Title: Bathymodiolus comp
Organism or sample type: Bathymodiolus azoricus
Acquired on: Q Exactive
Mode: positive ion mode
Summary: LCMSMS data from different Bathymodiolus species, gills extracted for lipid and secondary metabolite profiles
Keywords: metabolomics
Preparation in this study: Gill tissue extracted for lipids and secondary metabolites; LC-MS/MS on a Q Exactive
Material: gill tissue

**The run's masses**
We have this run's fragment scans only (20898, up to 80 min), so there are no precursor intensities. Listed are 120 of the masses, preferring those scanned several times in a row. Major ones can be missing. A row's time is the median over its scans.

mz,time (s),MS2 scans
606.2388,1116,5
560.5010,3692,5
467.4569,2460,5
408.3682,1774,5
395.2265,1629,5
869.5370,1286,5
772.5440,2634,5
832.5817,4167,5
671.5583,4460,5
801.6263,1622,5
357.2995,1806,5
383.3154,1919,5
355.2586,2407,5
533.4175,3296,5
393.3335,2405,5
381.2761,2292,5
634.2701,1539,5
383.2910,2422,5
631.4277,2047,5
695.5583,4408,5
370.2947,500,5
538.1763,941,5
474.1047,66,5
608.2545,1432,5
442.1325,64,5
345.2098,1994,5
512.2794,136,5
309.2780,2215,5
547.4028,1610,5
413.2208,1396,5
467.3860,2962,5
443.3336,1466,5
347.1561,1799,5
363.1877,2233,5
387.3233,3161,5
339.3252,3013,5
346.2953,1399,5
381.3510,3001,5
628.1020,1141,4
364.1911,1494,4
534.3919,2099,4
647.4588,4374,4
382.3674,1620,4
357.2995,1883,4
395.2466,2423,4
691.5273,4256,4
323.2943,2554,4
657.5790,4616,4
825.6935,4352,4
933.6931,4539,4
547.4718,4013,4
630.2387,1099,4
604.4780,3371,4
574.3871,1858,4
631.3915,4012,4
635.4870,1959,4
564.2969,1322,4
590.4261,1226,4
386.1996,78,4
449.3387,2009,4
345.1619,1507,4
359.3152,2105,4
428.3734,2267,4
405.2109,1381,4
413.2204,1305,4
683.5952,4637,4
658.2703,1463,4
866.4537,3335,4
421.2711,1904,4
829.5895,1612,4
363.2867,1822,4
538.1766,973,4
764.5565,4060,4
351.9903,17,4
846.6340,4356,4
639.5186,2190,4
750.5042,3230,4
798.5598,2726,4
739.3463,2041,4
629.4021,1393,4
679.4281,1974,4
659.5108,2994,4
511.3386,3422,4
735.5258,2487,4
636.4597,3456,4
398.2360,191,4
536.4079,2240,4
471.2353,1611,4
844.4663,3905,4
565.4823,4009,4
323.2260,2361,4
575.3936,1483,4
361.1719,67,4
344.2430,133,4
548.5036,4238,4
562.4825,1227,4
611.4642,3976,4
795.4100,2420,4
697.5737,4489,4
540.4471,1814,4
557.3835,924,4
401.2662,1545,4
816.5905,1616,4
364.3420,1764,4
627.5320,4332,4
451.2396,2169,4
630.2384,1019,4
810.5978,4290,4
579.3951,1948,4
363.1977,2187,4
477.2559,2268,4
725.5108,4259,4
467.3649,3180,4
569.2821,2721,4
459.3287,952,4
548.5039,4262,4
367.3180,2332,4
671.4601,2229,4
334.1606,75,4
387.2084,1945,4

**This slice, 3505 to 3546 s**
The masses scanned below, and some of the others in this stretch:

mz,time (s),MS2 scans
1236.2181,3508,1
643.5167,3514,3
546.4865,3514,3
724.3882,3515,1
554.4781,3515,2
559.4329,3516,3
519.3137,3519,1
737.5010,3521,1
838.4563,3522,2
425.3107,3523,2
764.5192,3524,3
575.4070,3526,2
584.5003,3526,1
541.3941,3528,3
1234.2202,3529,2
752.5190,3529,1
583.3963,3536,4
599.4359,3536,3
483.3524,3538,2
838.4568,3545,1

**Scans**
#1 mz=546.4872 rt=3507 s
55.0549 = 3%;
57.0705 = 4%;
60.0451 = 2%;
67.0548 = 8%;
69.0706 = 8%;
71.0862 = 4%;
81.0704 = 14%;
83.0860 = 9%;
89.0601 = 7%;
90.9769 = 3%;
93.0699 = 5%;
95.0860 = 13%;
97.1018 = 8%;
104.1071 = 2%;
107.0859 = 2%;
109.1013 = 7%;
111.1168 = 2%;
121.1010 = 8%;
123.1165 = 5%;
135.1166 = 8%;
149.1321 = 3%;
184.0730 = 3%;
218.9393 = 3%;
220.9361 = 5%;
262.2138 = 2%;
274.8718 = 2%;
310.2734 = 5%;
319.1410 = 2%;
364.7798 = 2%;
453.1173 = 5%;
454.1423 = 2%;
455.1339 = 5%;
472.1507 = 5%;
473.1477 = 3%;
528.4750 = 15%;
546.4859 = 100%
Tentative composition C33H65NNaO3+. A better scan would help confirm this.
Assigned peaks: 546.4859: C33H65NNaO3+ (precursor) | 528.4750: C33H63NNaO2+ | 310.2734: C17H37NNaO2+ | 262.2138: C15H29NNaO+ | 149.1321: C11H17+ | 135.1166: C10H15+ | 123.1165: C9H15+ | 121.1010: C9H13+ | 111.1168: C8H15+ | 109.1013: C8H13+ | 107.0859: C8H11+ | 104.1071: C5H14NO+ | 97.1018: C7H13+ | 95.0860: C7H11+ | 93.0699: C7H9+ | 83.0860: C6H11+ | 81.0704: C6H9+ | 71.0862: C5H11+ | 69.0706: C5H9+ | 67.0548: C5H7+ | 60.0451: C2H6NO+ | 57.0705: C4H9+ | 55.0549: C4H7+

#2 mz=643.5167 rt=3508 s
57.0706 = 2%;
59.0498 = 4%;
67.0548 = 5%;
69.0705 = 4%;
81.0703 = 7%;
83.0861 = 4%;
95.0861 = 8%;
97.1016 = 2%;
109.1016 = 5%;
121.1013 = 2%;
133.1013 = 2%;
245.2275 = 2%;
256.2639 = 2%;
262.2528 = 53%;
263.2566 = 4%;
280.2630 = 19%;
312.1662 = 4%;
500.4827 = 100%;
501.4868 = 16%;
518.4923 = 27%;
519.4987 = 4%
Tentatively CCCCCCCCCC=CCCC=CC(O)C(COP(=O)(O)CCN)NC(=O)CCCCCCCCCCCCCCC or a related isomer (C36H71N2O5P, [M+H]+). Likely class: Sphingolipids.
Assigned peaks: 518.4923: C34H64NO2+ | 500.4827: C34H62NO+ | 262.2528: C18H32N+ | 109.1016: C8H13+ | 95.0861: C7H11+ | 83.0861: C6H11+ | 81.0703: C6H9+ | 67.0548: C5H7+ | 59.0498: C3H7O+
Structure candidates for C36H71N2O5P [M+H]+, most likely first: CCCCCCCCCC=CCCC=CC(O)C(COP(=O)(O)CCN)NC(=O)CCCCCCCCCCCCCCC 28% | none of these 72%

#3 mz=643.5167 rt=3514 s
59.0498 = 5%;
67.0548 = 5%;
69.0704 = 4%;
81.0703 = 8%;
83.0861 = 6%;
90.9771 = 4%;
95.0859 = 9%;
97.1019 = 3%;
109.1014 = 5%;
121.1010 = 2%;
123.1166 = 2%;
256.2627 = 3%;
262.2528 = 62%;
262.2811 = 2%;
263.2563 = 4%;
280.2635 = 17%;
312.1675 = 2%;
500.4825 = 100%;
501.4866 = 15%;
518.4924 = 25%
Tentatively CCCCCCCCCC=CCCC=CC(O)C(COP(=O)(O)CCN)NC(=O)CCCCCCCCCCCCCCC or a related isomer (C36H71N2O5P, [M+H]+). Likely class: Sphingolipids.
Assigned peaks: 518.4924: C34H64NO2+ | 500.4825: C34H62NO+ | 280.2635: C18H34NO+ | 262.2528: C18H32N+ | 109.1014: C8H13+ | 95.0859: C7H11+ | 83.0861: C6H11+ | 81.0703: C6H9+ | 67.0548: C5H7+ | 59.0498: C3H7O+
Structure candidates for C36H71N2O5P [M+H]+, most likely first: CCCCCCCCCC=CCCC=CC(O)C(COP(=O)(O)CCN)NC(=O)CCCCCCCCCCCCCCC 28% | none of these 72%

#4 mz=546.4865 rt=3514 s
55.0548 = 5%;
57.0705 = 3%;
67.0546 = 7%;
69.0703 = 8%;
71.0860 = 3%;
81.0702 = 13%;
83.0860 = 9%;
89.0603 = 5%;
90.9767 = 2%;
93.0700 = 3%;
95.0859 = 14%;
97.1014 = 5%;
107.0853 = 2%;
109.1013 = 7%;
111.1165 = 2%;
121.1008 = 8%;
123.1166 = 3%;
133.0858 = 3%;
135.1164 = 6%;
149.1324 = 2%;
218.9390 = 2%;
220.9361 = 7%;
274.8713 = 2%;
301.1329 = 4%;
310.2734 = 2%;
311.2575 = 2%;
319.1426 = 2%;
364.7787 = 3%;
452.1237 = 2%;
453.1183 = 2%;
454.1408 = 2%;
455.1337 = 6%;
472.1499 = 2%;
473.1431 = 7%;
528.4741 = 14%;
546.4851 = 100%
Tentative composition C33H65NNaO3+. A better scan would help confirm this.
Assigned peaks: 546.4851: C33H65NNaO3+ (precursor) | 311.2575: C17H36NaO3+ | 310.2734: C17H37NNaO2+ | 149.1324: C11H17+ | 135.1164: C10H15+ | 123.1166: C9H15+ | 121.1008: C9H13+ | 111.1165: C8H15+ | 109.1013: C8H13+ | 107.0853: C8H11+ | 97.1014: C7H13+ | 95.0859: C7H11+ | 93.0700: C7H9+ | 83.0860: C6H11+ | 81.0702: C6H9+ | 71.0860: C5H11+ | 69.0703: C5H9+ | 67.0546: C5H7+ | 57.0705: C4H9+ | 55.0548: C4H7+

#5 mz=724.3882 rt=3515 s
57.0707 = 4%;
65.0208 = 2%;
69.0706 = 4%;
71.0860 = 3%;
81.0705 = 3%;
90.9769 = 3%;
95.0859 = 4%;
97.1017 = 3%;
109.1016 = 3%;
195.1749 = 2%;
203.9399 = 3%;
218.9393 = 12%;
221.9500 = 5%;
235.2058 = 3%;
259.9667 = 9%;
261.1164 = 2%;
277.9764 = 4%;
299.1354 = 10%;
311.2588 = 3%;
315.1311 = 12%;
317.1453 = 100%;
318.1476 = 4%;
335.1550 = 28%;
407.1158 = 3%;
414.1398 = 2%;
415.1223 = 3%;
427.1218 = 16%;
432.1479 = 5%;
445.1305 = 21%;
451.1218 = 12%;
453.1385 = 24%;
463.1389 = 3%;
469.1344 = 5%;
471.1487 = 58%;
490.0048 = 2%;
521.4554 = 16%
Tentative formulas, best first: C35H59NNaO13+ 0.15.

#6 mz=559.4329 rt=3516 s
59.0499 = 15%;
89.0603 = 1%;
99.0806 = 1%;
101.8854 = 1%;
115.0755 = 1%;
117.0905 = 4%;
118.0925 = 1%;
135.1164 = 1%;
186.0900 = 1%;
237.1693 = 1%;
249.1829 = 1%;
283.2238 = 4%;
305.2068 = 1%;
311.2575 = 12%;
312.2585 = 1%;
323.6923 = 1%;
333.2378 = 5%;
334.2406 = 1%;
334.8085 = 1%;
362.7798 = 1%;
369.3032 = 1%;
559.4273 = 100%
Fragments with one fitting formula: 115.0755 C6H11O2+, 99.0806 C6H11O+, 89.0603 C4H9O2+, 59.0499 C3H7O+.

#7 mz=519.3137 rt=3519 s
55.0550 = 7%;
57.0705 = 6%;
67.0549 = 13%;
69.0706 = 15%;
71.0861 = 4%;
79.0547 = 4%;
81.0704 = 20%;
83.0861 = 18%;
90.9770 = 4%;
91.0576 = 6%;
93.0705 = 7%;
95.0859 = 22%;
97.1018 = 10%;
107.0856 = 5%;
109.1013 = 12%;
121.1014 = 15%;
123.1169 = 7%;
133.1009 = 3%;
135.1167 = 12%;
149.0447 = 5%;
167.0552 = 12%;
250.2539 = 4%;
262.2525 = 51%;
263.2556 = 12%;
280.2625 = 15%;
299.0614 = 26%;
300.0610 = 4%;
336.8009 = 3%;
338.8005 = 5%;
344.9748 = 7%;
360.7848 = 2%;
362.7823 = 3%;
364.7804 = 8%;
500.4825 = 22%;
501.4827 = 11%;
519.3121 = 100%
Reads as siloxane background ion. A better scan would help confirm this.

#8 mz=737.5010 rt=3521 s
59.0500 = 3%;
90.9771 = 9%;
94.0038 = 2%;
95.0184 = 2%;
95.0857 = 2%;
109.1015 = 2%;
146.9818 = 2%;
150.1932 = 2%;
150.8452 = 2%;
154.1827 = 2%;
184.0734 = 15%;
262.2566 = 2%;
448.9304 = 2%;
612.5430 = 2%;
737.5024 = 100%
Fragments with one fitting formula: 109.1015 C8H13+, 95.0857 C7H11+.

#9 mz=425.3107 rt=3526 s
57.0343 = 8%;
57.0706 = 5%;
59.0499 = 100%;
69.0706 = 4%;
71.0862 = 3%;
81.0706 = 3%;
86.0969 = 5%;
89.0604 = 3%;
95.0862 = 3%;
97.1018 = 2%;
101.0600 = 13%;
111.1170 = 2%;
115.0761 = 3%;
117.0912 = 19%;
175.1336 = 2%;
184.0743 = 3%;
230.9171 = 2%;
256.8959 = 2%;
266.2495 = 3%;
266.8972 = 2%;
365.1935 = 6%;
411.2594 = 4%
C21H44O8, [M+H]+: PPG (7) or an isomer (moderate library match). CC(O)COC(C)COC(C)COC(C)COC(C)COC(C)COC(C)CO. (Organic oxygen compounds / Organooxygen compounds).
Assigned peaks: 175.1336: C9H19O3+ | 117.0912: C6H13O2+ | 115.0761: C6H11O2+ | 89.0604: C4H9O2+ | 59.0499: C3H7O+ | 57.0343: C3H5O+

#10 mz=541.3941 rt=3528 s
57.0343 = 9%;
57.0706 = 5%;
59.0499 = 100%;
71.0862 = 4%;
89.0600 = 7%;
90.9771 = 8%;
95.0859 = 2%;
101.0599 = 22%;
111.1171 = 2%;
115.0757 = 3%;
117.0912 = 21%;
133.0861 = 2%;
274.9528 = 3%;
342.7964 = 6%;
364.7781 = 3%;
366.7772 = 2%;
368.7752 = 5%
[M+H]+ of C27H56O10. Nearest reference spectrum PPG (9), CC(O)COC(C)COC(C)COC(C)COC(C)COC(C)COC(C)COC(C)COC(C)CO; the fit is partial, so an isomer is as likely. Class: Organic oxygen compounds / Organooxygen compounds.
Assigned peaks: 117.0912: C6H13O2+ | 115.0757: C6H11O2+ | 59.0499: C3H7O+ | 57.0343: C3H5O+

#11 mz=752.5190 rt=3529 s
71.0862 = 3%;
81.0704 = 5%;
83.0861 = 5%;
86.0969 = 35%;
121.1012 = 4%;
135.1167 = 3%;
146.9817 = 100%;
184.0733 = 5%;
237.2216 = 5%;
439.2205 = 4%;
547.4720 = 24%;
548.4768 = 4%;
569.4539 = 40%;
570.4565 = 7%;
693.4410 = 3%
Ion formula C40H76NNaO8P+; adduct and structure open. Likely class: Glycerophospholipids.
Assigned peaks: 237.2216: C16H29O+ | 146.9817: C2H5NaO4P+ | 86.0969: C5H12N+ | 83.0861: C6H11+ | 81.0704: C6H9+

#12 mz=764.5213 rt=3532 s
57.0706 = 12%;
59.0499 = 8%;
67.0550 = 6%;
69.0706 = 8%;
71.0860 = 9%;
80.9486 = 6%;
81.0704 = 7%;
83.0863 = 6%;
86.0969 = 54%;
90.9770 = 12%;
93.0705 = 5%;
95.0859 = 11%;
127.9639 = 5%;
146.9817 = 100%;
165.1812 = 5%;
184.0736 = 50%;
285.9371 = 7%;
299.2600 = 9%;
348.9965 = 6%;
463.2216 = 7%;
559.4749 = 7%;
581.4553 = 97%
Tentative composition C41H76NNaO8P+.
Assigned peaks: 559.4749: C36H63O4+ | 463.2216: C23H37NaO6P+ | 299.2600: C18H35O3+ | 146.9817: C2H5NaO4P+ | 95.0859: C7H11+ | 93.0705: C7H9+ | 86.0969: C5H12N+ | 83.0863: C6H11+ | 81.0704: C6H9+ | 71.0860: C5H11+ | 69.0706: C5H9+ | 67.0550: C5H7+ | 59.0499: C3H7O+ | 57.0706: C4H9+

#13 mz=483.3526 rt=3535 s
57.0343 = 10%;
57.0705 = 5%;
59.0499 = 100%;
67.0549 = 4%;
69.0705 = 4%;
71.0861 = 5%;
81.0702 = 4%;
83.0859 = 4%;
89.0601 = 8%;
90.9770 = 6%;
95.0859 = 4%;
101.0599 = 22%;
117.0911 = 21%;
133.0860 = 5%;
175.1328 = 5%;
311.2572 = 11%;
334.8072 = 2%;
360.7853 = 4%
Level 3: C24H50O9 | [M+H]+ | PPG (8) or isomer | CC(O)COC(C)COC(C)COC(C)COC(C)COC(C)COC(C)COC(C)CO. Compound class: Organic oxygen compounds > Organooxygen compounds.
Assigned peaks: 175.1328: C9H19O3+ | 117.0911: C6H13O2+ | 59.0499: C3H7O+ | 57.0343: C3H5O+

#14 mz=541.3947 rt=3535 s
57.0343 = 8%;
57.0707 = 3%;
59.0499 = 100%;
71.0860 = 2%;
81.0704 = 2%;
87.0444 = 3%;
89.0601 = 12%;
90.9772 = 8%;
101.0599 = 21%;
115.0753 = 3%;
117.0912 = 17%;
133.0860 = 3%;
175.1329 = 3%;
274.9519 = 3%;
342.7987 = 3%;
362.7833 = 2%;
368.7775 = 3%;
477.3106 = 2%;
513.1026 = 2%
Formula C27H56O10, ion [M+H]+. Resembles PPG (9) (CC(O)COC(C)COC(C)COC(C)COC(C)COC(C)COC(C)COC(C)COC(C)CO) but not peak for peak; possibly an isomer. Compound class: Organic oxygen compounds > Organooxygen compounds.
Assigned peaks: 175.1329: C9H19O3+ | 117.0912: C6H13O2+ | 115.0753: C6H11O2+ | 59.0499: C3H7O+ | 57.0343: C3H5O+

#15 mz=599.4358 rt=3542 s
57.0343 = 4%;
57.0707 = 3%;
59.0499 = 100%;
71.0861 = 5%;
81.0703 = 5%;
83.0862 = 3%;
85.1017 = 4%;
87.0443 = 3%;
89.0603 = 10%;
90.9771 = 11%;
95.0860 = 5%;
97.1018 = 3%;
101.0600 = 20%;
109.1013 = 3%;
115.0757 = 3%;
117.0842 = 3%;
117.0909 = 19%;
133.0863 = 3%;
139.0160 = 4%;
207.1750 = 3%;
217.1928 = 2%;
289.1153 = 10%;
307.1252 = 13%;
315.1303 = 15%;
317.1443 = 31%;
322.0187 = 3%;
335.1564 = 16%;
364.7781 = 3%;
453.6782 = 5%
[M+H]+ of C30H62O11; best candidate, uncertain: PPG (10), CC(O)COC(C)COC(C)COC(C)COC(C)COC(C)COC(C)COC(C)COC(C)COC(C)CO. Likely class: Organooxygen compounds.
Assigned peaks: 317.1443: C11H25O10+ | 315.1303: C11H23O10+ | 117.0909: C6H13O2+ | 101.0600: C5H9O2+ | 95.0860: C7H11+ | 89.0603: C4H9O2+ | 81.0703: C6H9+ | 71.0861: C5H11+ | 59.0499: C3H7O+ | 57.0343: C3H5O+
Structure candidates for C30H62O11 [M+H]+, most likely first: PPG (10), CC(O)COC(C)COC(C)COC(C)COC(C)COC(C)COC(C)COC(C)COC(C)COC(C)CO 60% | CC(O)COC(C)COC(C)COC(C)COC(C)COCC(C)OCC(C)OCC(C)OCC(C)OCC(C)O 3% | none of these 37%

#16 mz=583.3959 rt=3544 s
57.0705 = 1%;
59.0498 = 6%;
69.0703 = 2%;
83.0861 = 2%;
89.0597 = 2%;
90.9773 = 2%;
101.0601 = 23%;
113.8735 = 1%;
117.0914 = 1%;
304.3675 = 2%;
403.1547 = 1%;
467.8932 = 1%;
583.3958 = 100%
Tentative formulas, best first: C29H60O9P+ 0.55; C34H56NaO6+ 0.11; C31H55N2O8+ 0.10. The first would be C29H59O9P as [M+H]+. Under C29H60O9P+: fragment formulas: 117.0914 C6H13O2+, 101.0601 C5H9O2+, 89.0597 C4H9O2+, 83.0861 C6H11+, 69.0703 C5H9+, 59.0498 C3H7O+, 57.0705 C4H9+.

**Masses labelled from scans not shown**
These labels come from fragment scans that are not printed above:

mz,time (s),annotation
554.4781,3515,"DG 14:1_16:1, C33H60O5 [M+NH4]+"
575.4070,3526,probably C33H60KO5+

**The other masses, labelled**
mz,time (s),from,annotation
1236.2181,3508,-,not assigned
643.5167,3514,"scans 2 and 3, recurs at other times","tentatively CCCCCCCCCC=CCCC=CC(O)C(COP(=O)(O)CCN)NC(=O)CCCCCCCCCCCCCCC or an isomer, C36H71N2O5P [M+H]+ (perhaps background, or a peak's tail)"
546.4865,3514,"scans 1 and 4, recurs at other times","tentatively C33H65NNaO3+ (perhaps background, or a peak's tail)"
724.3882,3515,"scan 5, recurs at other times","not assigned (perhaps background, or a peak's tail)"
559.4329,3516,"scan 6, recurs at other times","not assigned (perhaps background, or a peak's tail)"
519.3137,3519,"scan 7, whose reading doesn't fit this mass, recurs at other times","not assigned (perhaps background, or a peak's tail)"
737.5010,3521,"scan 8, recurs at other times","not assigned (perhaps background, or a peak's tail)"
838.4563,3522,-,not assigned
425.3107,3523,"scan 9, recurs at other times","tentatively PPG (7) or an isomer, C21H44O8 [M+H]+, usually a lab contaminant (perhaps background, or a peak's tail)"
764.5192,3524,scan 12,tentatively C41H76NNaO8P+
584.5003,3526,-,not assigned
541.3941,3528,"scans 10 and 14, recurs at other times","tentatively PPG (9) or an isomer, C27H56O10 [M+H]+, usually a lab contaminant (perhaps background, or a peak's tail)"
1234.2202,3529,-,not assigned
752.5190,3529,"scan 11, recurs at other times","C40H76NNaO8P+ (perhaps background, or a peak's tail)"
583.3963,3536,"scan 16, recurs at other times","not assigned (perhaps background, or a peak's tail)"
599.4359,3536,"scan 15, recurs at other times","tentatively PPG (10), C30H62O11 [M+H]+, usually a lab contaminant (perhaps background, or a peak's tail)"
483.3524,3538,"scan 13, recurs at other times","tentatively PPG (8) or an isomer, C24H50O9 [M+H]+, usually a lab contaminant (perhaps background, or a peak's tail)"
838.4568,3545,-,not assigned